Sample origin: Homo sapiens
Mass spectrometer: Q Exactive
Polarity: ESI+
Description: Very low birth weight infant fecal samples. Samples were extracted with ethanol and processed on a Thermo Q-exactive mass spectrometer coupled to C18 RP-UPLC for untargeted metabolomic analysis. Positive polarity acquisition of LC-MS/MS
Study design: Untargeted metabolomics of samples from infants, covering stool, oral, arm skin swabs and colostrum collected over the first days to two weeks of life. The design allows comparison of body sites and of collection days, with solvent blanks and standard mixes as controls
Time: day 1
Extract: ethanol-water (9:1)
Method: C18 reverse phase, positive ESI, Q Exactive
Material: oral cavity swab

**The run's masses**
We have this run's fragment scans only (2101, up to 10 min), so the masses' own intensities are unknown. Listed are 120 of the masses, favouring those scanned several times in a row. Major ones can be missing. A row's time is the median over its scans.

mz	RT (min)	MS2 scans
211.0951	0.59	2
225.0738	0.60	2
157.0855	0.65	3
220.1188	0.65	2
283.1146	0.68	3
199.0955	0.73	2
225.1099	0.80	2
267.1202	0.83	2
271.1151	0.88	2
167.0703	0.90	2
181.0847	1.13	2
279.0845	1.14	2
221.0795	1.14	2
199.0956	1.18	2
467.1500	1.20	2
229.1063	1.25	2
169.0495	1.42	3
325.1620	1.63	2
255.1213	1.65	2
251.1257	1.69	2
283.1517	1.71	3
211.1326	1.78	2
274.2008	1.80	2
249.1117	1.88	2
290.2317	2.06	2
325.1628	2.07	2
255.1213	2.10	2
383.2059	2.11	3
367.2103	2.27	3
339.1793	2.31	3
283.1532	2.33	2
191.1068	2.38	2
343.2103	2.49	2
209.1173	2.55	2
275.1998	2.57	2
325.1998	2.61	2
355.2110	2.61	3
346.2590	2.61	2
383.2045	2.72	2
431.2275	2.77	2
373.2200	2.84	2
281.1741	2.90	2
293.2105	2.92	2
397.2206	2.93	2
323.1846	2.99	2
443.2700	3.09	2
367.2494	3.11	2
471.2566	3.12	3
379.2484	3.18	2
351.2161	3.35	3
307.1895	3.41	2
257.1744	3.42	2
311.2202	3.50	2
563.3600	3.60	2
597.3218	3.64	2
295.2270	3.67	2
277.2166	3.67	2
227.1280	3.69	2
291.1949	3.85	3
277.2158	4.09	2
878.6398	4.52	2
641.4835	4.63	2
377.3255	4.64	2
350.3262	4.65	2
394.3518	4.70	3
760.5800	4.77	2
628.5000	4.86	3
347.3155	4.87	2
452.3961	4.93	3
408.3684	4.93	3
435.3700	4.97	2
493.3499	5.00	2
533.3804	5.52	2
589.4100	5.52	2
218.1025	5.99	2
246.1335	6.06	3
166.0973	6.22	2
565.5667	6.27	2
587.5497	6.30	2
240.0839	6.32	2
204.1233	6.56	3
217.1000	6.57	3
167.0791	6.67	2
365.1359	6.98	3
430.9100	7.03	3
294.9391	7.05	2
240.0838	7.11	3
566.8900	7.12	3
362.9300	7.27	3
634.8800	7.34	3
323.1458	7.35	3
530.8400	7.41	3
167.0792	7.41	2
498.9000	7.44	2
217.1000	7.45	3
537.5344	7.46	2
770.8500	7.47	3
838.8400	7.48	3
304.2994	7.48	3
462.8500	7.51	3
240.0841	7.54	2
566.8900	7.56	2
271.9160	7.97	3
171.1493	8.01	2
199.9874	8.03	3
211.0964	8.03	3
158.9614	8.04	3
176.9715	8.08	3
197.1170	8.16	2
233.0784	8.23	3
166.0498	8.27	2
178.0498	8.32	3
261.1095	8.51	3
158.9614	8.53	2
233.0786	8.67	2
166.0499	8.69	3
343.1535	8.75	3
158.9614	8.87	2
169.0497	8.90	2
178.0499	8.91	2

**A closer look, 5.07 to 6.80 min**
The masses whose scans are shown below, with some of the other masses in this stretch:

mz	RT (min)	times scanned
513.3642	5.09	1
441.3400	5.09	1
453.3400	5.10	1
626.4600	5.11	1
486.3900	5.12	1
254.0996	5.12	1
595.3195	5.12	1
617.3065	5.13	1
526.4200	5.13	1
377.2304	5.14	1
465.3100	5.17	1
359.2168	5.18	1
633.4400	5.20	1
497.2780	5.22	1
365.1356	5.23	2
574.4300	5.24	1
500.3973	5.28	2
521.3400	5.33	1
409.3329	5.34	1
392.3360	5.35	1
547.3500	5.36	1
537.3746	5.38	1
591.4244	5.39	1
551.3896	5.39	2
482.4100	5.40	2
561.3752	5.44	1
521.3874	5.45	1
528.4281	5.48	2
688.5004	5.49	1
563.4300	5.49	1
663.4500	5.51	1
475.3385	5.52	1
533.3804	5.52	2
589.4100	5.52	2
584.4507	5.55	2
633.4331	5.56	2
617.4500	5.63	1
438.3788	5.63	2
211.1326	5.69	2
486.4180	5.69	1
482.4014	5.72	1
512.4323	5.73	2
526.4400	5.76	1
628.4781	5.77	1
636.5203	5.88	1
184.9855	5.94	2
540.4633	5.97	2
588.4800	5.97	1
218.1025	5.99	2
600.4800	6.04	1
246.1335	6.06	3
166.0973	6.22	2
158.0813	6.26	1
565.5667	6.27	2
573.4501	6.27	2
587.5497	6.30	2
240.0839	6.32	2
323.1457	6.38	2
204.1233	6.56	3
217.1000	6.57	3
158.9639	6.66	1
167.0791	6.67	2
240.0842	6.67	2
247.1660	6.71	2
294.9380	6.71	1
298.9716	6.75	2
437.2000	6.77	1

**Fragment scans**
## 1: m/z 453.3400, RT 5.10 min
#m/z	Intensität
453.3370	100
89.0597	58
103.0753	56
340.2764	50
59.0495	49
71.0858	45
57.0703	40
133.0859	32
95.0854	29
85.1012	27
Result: Low-mass fragments fit 95.0854 C7H11+, 89.0597 C4H9O2+, 85.1012 C6H13+, 71.0858 C5H11+, 59.0495 C3H7O+, 57.0703 C4H9+. Commonly read as 89.0597 (polyethylene glycol unit), though other structures fit. No confident formula. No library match.

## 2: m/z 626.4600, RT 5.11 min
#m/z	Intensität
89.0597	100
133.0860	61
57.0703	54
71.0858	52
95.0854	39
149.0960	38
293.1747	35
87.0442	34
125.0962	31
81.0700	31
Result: Low-mass fragments fit 95.0854 C7H11+, 89.0597 C4H9O2+, 87.0442 C4H7O2+, 81.0700 C6H9+, 71.0858 C5H11+, 57.0703 C4H9+. Commonly read as 89.0597 (polyethylene glycol unit), though other structures fit. Formula candidates: C35H64NO8+, score 0.36. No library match.

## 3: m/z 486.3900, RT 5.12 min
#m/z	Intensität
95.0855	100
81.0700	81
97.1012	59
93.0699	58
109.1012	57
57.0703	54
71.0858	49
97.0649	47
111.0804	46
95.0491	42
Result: Low-mass fragments fit 109.1012 C8H13+, 97.1012 C7H13+, 95.0855 C7H11+, 93.0699 C7H9+, 81.0700 C6H9+, 71.0858 C5H11+, 57.0703 C4H9+. Formula candidates: C26H52N3O5+, score 0.39. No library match.

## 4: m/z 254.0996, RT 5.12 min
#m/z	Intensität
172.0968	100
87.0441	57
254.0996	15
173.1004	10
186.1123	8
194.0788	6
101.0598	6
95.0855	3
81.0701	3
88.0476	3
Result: [M+Na]+ of C10H17NO5; best candidate, uncertain: 2-[acetyl(2-acetyloxyethyl)amino]ethyl acetate, CC(=O)OCCN(CCOC(C)=O)C(C)=O. Confidence 0.64. Likely class: Carboxylic acids and derivatives.
Candidates for C10H17NO5 [M+Na]+, with the chance of each:
  2-[acetyl(2-acetyloxyethyl)amino]ethyl acetate, CC(=O)OCCN(CCOC(C)=O)C(C)=O 64%
  none of these 36%
Assigned peaks:
  87.0441: C4H7O2+
  101.0598: C5H9O2+
  172.0968: C8H14NO3+
  186.1123: C9H16NO3+
  194.0788: C8H13NNaO3+
  254.0996: C10H17NNaO5+ (precursor)

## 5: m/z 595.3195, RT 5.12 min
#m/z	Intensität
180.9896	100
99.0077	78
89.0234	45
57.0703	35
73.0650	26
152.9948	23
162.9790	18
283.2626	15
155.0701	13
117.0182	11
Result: Ion formula probably C28H52O11P+. Confidence 0.65.
Assigned peaks:
  57.0703: C4H9+
  73.0650: C4H9O+
  89.0234: C3H5O3+
  99.0077: C4H3O3+
  117.0182: C4H5O4+
  152.9948: C3H6O5P+
  155.0701: C8H11O3+
  162.9790: C4H4O5P+
  180.9896: C4H6O6P+
  283.2626: C18H35O2+

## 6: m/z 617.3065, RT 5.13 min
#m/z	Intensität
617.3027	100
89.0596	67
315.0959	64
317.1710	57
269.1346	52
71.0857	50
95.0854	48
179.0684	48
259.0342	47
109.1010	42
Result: Low-mass fragments fit 109.1010 C8H13+, 95.0854 C7H11+, 89.0596 C4H9O2+, 71.0857 C5H11+. Commonly read as 89.0596 (polyethylene glycol unit), though other structures fit. No confident formula. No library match.

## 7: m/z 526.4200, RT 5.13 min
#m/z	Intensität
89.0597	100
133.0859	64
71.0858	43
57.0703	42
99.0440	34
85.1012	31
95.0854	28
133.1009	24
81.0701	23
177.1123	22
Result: Low-mass fragments fit 95.0854 C7H11+, 89.0597 C4H9O2+, 85.1012 C6H13+, 81.0701 C6H9+, 71.0858 C5H11+, 57.0703 C4H9+. Commonly read as 89.0597 (polyethylene glycol unit), though other structures fit. No confident formula. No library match.

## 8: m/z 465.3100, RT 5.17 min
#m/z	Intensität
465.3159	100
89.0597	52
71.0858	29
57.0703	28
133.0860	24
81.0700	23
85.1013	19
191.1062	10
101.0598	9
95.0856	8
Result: Low-mass fragments fit 95.0856 C7H11+, 89.0597 C4H9O2+, 85.1013 C6H13+, 81.0700 C6H9+, 71.0858 C5H11+, 57.0703 C4H9+. Commonly read as 89.0597 (polyethylene glycol unit), though other structures fit. No confident formula. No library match.

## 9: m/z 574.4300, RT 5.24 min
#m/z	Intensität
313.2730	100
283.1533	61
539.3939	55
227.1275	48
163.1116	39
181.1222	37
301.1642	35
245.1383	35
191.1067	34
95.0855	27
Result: Ion formula probably C31H60NO8+.
Assigned peaks:
  95.0855: C7H11+
  163.1116: C11H15O+
  181.1222: C11H17O2+
  191.1067: C12H15O2+
  227.1275: C12H19O4+
  245.1383: C12H21O5+
  283.1533: C15H23O5+
  301.1642: C15H25O6+
  313.2730: C19H37O3+
  539.3939: C31H55O7+

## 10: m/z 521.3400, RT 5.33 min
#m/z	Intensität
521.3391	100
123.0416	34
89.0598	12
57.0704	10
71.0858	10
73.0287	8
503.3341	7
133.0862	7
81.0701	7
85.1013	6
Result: Low-mass fragments fit 89.0598 C4H9O2+, 85.1013 C6H13+, 81.0701 C6H9+, 73.0287 C3H5O2+, 71.0858 C5H11+, 57.0704 C4H9+. Commonly read as 89.0598 (polyethylene glycol unit), though other structures fit. No confident formula. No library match.

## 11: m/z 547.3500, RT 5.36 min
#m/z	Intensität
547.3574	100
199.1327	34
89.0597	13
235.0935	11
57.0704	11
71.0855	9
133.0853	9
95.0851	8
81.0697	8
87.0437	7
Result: Low-mass fragments fit 95.0851 C7H11+, 89.0597 C4H9O2+, 87.0437 C4H7O2+, 81.0697 C6H9+, 71.0855 C5H11+, 57.0704 C4H9+. Commonly read as 89.0597 (polyethylene glycol unit), though other structures fit. Formula candidates: C27H52N2O7P+, score 0.16. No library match.

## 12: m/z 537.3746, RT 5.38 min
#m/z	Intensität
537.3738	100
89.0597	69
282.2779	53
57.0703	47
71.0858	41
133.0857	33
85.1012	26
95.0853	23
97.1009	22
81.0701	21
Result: Ion formula probably C29H54NaO7+.
Assigned peaks:
  57.0703: C4H9+
  71.0858: C5H11+
  81.0701: C6H9+
  85.1012: C6H13+
  95.0853: C7H11+
  97.1009: C7H13+
  537.3738: C29H54NaO7+ (precursor)

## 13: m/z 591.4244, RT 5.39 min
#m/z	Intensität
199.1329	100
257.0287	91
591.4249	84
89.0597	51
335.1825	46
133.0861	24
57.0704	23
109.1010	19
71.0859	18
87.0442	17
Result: Ion formula probably C35H59O7+. A better scan would help confirm this. Confidence 0.70.
Candidates for C35H58O7 [M+H]+, with the chance of each:
  CCC(CCC(C)C1CCC2C3C(=O)C=C4CC(OC5OC(CO)C(O)C(O)C5O)CCC4(C)C3CCC12C)C(C)C 31%
  none of these 69%
Assigned peaks:
  57.0704: C4H9+
  71.0859: C5H11+
  87.0442: C4H7O2+
  109.1010: C8H13+
  199.1329: C11H19O3+
  591.4249: C35H59O7+ (precursor)

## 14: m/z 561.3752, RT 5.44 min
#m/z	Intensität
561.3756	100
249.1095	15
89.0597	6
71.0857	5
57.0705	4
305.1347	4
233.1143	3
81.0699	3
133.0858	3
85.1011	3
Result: C31H54NaO7+; most likely C31H54O7 as [M+Na]+. No structure assigned. Confidence 0.84. Likely class: Glycerolipids. This ion alone may not settle the call.
Assigned peaks:
  57.0705: C4H9+
  71.0857: C5H11+
  81.0699: C6H9+
  85.1011: C6H13+
  233.1143: C12H18NaO3+
  249.1095: C12H18NaO4+
  305.1347: C15H22NaO5+
  561.3756: C31H54NaO7+ (precursor)

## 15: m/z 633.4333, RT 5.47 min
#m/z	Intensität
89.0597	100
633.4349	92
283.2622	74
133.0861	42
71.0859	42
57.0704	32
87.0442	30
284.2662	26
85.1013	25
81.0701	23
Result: [M+K]+ of C32H66O9; a weak lead is CCCCCCCCCCCCCCCCOCCOCCOCCOCCOCCOCCOCCOCCO or something close to it. This ion alone may not settle the call. Confidence 0.53.
Assigned peaks:
  57.0704: C4H9+
  71.0859: C5H11+
  81.0701: C6H9+
  85.1013: C6H13+
  87.0442: C4H7O2+
  283.2622: C18H35O2+
  633.4349: C32H66KO9+ (precursor)

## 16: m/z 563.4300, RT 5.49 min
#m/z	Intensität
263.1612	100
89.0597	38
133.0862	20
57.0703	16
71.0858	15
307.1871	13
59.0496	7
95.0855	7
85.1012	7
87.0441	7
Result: Low-mass fragments fit 95.0855 C7H11+, 89.0597 C4H9O2+, 87.0441 C4H7O2+, 85.1012 C6H13+, 71.0858 C5H11+, 59.0496 C3H7O+, 57.0703 C4H9+. Commonly read as 89.0597 (polyethylene glycol unit), though other structures fit. No confident formula. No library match.

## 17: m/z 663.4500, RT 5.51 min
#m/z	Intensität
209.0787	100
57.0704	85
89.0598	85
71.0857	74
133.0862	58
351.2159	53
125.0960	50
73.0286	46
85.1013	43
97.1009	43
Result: Low-mass fragments fit 97.1009 C7H13+, 89.0598 C4H9O2+, 85.1013 C6H13+, 73.0286 C3H5O2+, 71.0857 C5H11+, 57.0704 C4H9+. Commonly read as 89.0598 (polyethylene glycol unit), though other structures fit. No confident formula. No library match.

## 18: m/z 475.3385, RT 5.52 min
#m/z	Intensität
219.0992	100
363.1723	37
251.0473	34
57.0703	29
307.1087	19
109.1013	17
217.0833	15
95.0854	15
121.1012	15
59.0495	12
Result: Low-mass fragments fit 109.1013 C8H13+, 95.0854 C7H11+, 59.0495 C3H7O+, 57.0703 C4H9+. No confident formula. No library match.

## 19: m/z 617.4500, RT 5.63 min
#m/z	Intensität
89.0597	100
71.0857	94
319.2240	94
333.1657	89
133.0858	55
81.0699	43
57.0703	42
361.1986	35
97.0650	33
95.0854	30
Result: Low-mass fragments fit 97.0650 C6H9O+, 95.0854 C7H11+, 89.0597 C4H9O2+, 81.0699 C6H9+, 71.0857 C5H11+, 57.0703 C4H9+. Commonly read as 89.0597 (polyethylene glycol unit), though other structures fit. No confident formula. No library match.

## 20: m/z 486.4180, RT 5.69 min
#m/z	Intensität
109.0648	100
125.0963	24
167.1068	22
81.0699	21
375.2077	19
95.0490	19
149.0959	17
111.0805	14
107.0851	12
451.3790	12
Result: Ion formula probably C28H56NO5+. Confidence 0.59.
Assigned peaks:
  81.0699: C6H9+
  95.0490: C6H7O+
  107.0851: C8H11+
  109.0648: C7H9O+
  111.0805: C7H11O+
  167.1068: C10H15O2+
  451.3790: C28H51O4+

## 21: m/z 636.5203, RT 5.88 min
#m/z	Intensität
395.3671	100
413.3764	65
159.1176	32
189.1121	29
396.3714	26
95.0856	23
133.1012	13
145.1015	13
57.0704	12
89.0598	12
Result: Ion formula probably C38H70NO6+. Confidence 0.81.
Assigned peaks:
  57.0704: C4H9+
  95.0856: C7H11+
  145.1015: C11H13+
  159.1176: C12H15+
  189.1121: C9H17O4+
  413.3764: C29H49O+

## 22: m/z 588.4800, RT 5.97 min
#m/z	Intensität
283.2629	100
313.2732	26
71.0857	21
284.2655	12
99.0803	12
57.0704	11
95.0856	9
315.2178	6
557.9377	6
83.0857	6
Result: Low-mass fragments fit 95.0856 C7H11+, 83.0857 C6H11+, 71.0857 C5H11+, 57.0704 C4H9+. Formula candidates: C33H66NO7+, score 0.28. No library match.

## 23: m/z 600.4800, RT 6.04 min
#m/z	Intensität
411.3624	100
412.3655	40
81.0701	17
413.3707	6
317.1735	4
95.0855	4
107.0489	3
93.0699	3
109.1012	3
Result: Ion formula probably C34H66NO7+. A better scan would help confirm this. Much of the strong signal is not assigned to this ion.

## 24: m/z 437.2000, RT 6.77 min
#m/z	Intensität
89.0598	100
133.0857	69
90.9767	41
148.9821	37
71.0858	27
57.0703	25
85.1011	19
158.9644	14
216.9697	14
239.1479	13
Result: Low-mass fragments fit 89.0598 C4H9O2+, 85.1011 C6H13+, 71.0858 C5H11+, 57.0703 C4H9+. Commonly read as 89.0598 (polyethylene glycol unit), though other structures fit. No confident formula. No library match.

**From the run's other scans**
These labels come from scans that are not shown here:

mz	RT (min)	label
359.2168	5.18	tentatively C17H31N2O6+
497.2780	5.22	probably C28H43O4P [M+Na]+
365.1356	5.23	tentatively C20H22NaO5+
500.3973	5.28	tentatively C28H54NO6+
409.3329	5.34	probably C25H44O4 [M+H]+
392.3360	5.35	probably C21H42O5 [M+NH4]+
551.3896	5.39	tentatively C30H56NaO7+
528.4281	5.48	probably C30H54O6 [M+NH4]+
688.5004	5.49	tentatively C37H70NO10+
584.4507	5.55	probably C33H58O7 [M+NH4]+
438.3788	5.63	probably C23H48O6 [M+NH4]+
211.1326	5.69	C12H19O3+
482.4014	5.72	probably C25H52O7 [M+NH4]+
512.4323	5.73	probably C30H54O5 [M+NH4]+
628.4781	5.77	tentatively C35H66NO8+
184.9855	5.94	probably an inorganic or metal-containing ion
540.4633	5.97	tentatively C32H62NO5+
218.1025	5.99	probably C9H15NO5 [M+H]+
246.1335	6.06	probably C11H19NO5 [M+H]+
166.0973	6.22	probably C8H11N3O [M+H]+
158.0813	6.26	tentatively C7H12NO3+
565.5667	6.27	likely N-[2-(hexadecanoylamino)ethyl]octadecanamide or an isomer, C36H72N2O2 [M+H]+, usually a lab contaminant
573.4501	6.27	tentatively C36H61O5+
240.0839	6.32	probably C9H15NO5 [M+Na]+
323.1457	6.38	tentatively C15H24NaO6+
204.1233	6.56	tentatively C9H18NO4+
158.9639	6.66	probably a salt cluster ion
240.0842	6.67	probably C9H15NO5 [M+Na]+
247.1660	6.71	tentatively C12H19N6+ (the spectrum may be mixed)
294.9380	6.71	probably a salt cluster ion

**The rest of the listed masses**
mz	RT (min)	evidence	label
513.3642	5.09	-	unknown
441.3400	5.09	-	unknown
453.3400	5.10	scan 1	unknown
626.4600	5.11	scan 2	unknown
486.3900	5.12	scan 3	unknown
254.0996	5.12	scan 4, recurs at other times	tentatively 2-[acetyl(2-acetyloxyethyl)amino]ethyl acetate, C10H17NO5 [M+Na]+, usually a lab contaminant (perhaps background, or a peak's tail)
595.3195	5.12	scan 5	tentatively C28H52O11P+
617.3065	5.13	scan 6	unknown
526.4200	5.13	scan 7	unknown
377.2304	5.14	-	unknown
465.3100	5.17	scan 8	unknown
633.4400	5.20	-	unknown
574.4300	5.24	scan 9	tentatively C31H60NO8+
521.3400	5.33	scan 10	unknown
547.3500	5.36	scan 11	unknown
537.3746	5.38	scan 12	tentatively C29H54NaO7+
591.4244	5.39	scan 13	tentatively C35H59O7+
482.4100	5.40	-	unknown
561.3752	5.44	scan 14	probably C31H54O7 [M+Na]+
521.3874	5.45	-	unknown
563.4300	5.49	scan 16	unknown
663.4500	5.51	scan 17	unknown
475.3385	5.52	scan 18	unknown
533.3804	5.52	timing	probably [M+Na]+ of the molecule that gives 528.4281 (C30H54O6)
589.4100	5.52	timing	probably [M+Na]+ of the molecule that gives 584.4507 (C33H58O7)
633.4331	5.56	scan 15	tentatively CCCCCCCCCCCCCCCCOCCOCCOCCOCCOCCOCCOCCOCCO or an isomer, C32H66O9 [M+K]+, usually a lab contaminant
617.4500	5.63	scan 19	unknown
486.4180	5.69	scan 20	tentatively C28H56NO5+
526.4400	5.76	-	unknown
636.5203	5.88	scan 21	tentatively C38H70NO6+
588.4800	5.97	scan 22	unknown
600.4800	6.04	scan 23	tentatively C34H66NO7+ (the spectrum may be mixed)
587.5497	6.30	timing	probably [M+Na]+ of the molecule that gives 565.5667 (likely N-[2-(hexadecanoylamino)ethyl]octadecanamide or an isomer), usually a lab contaminant
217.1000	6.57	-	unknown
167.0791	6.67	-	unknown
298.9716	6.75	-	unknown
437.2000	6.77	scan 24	unknown

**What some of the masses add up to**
- At 5.48 min, 2 masses probably come from one molecule, C30H54O6: 528.4281 [M+NH4]+ and 533.3804 [M+Na]+.
- At 5.55 min, 2 masses probably come from one molecule, C33H58O7: 584.4507 [M+NH4]+ and 589.4100 [M+Na]+.
- At 6.27 min, 2 masses probably come from one molecule, likely N-[2-(hexadecanoylamino)ethyl]octadecanamide or an isomer (C36H72N2O2), usually a lab contaminant: 565.5667 [M+H]+ and 587.5497 [M+Na]+.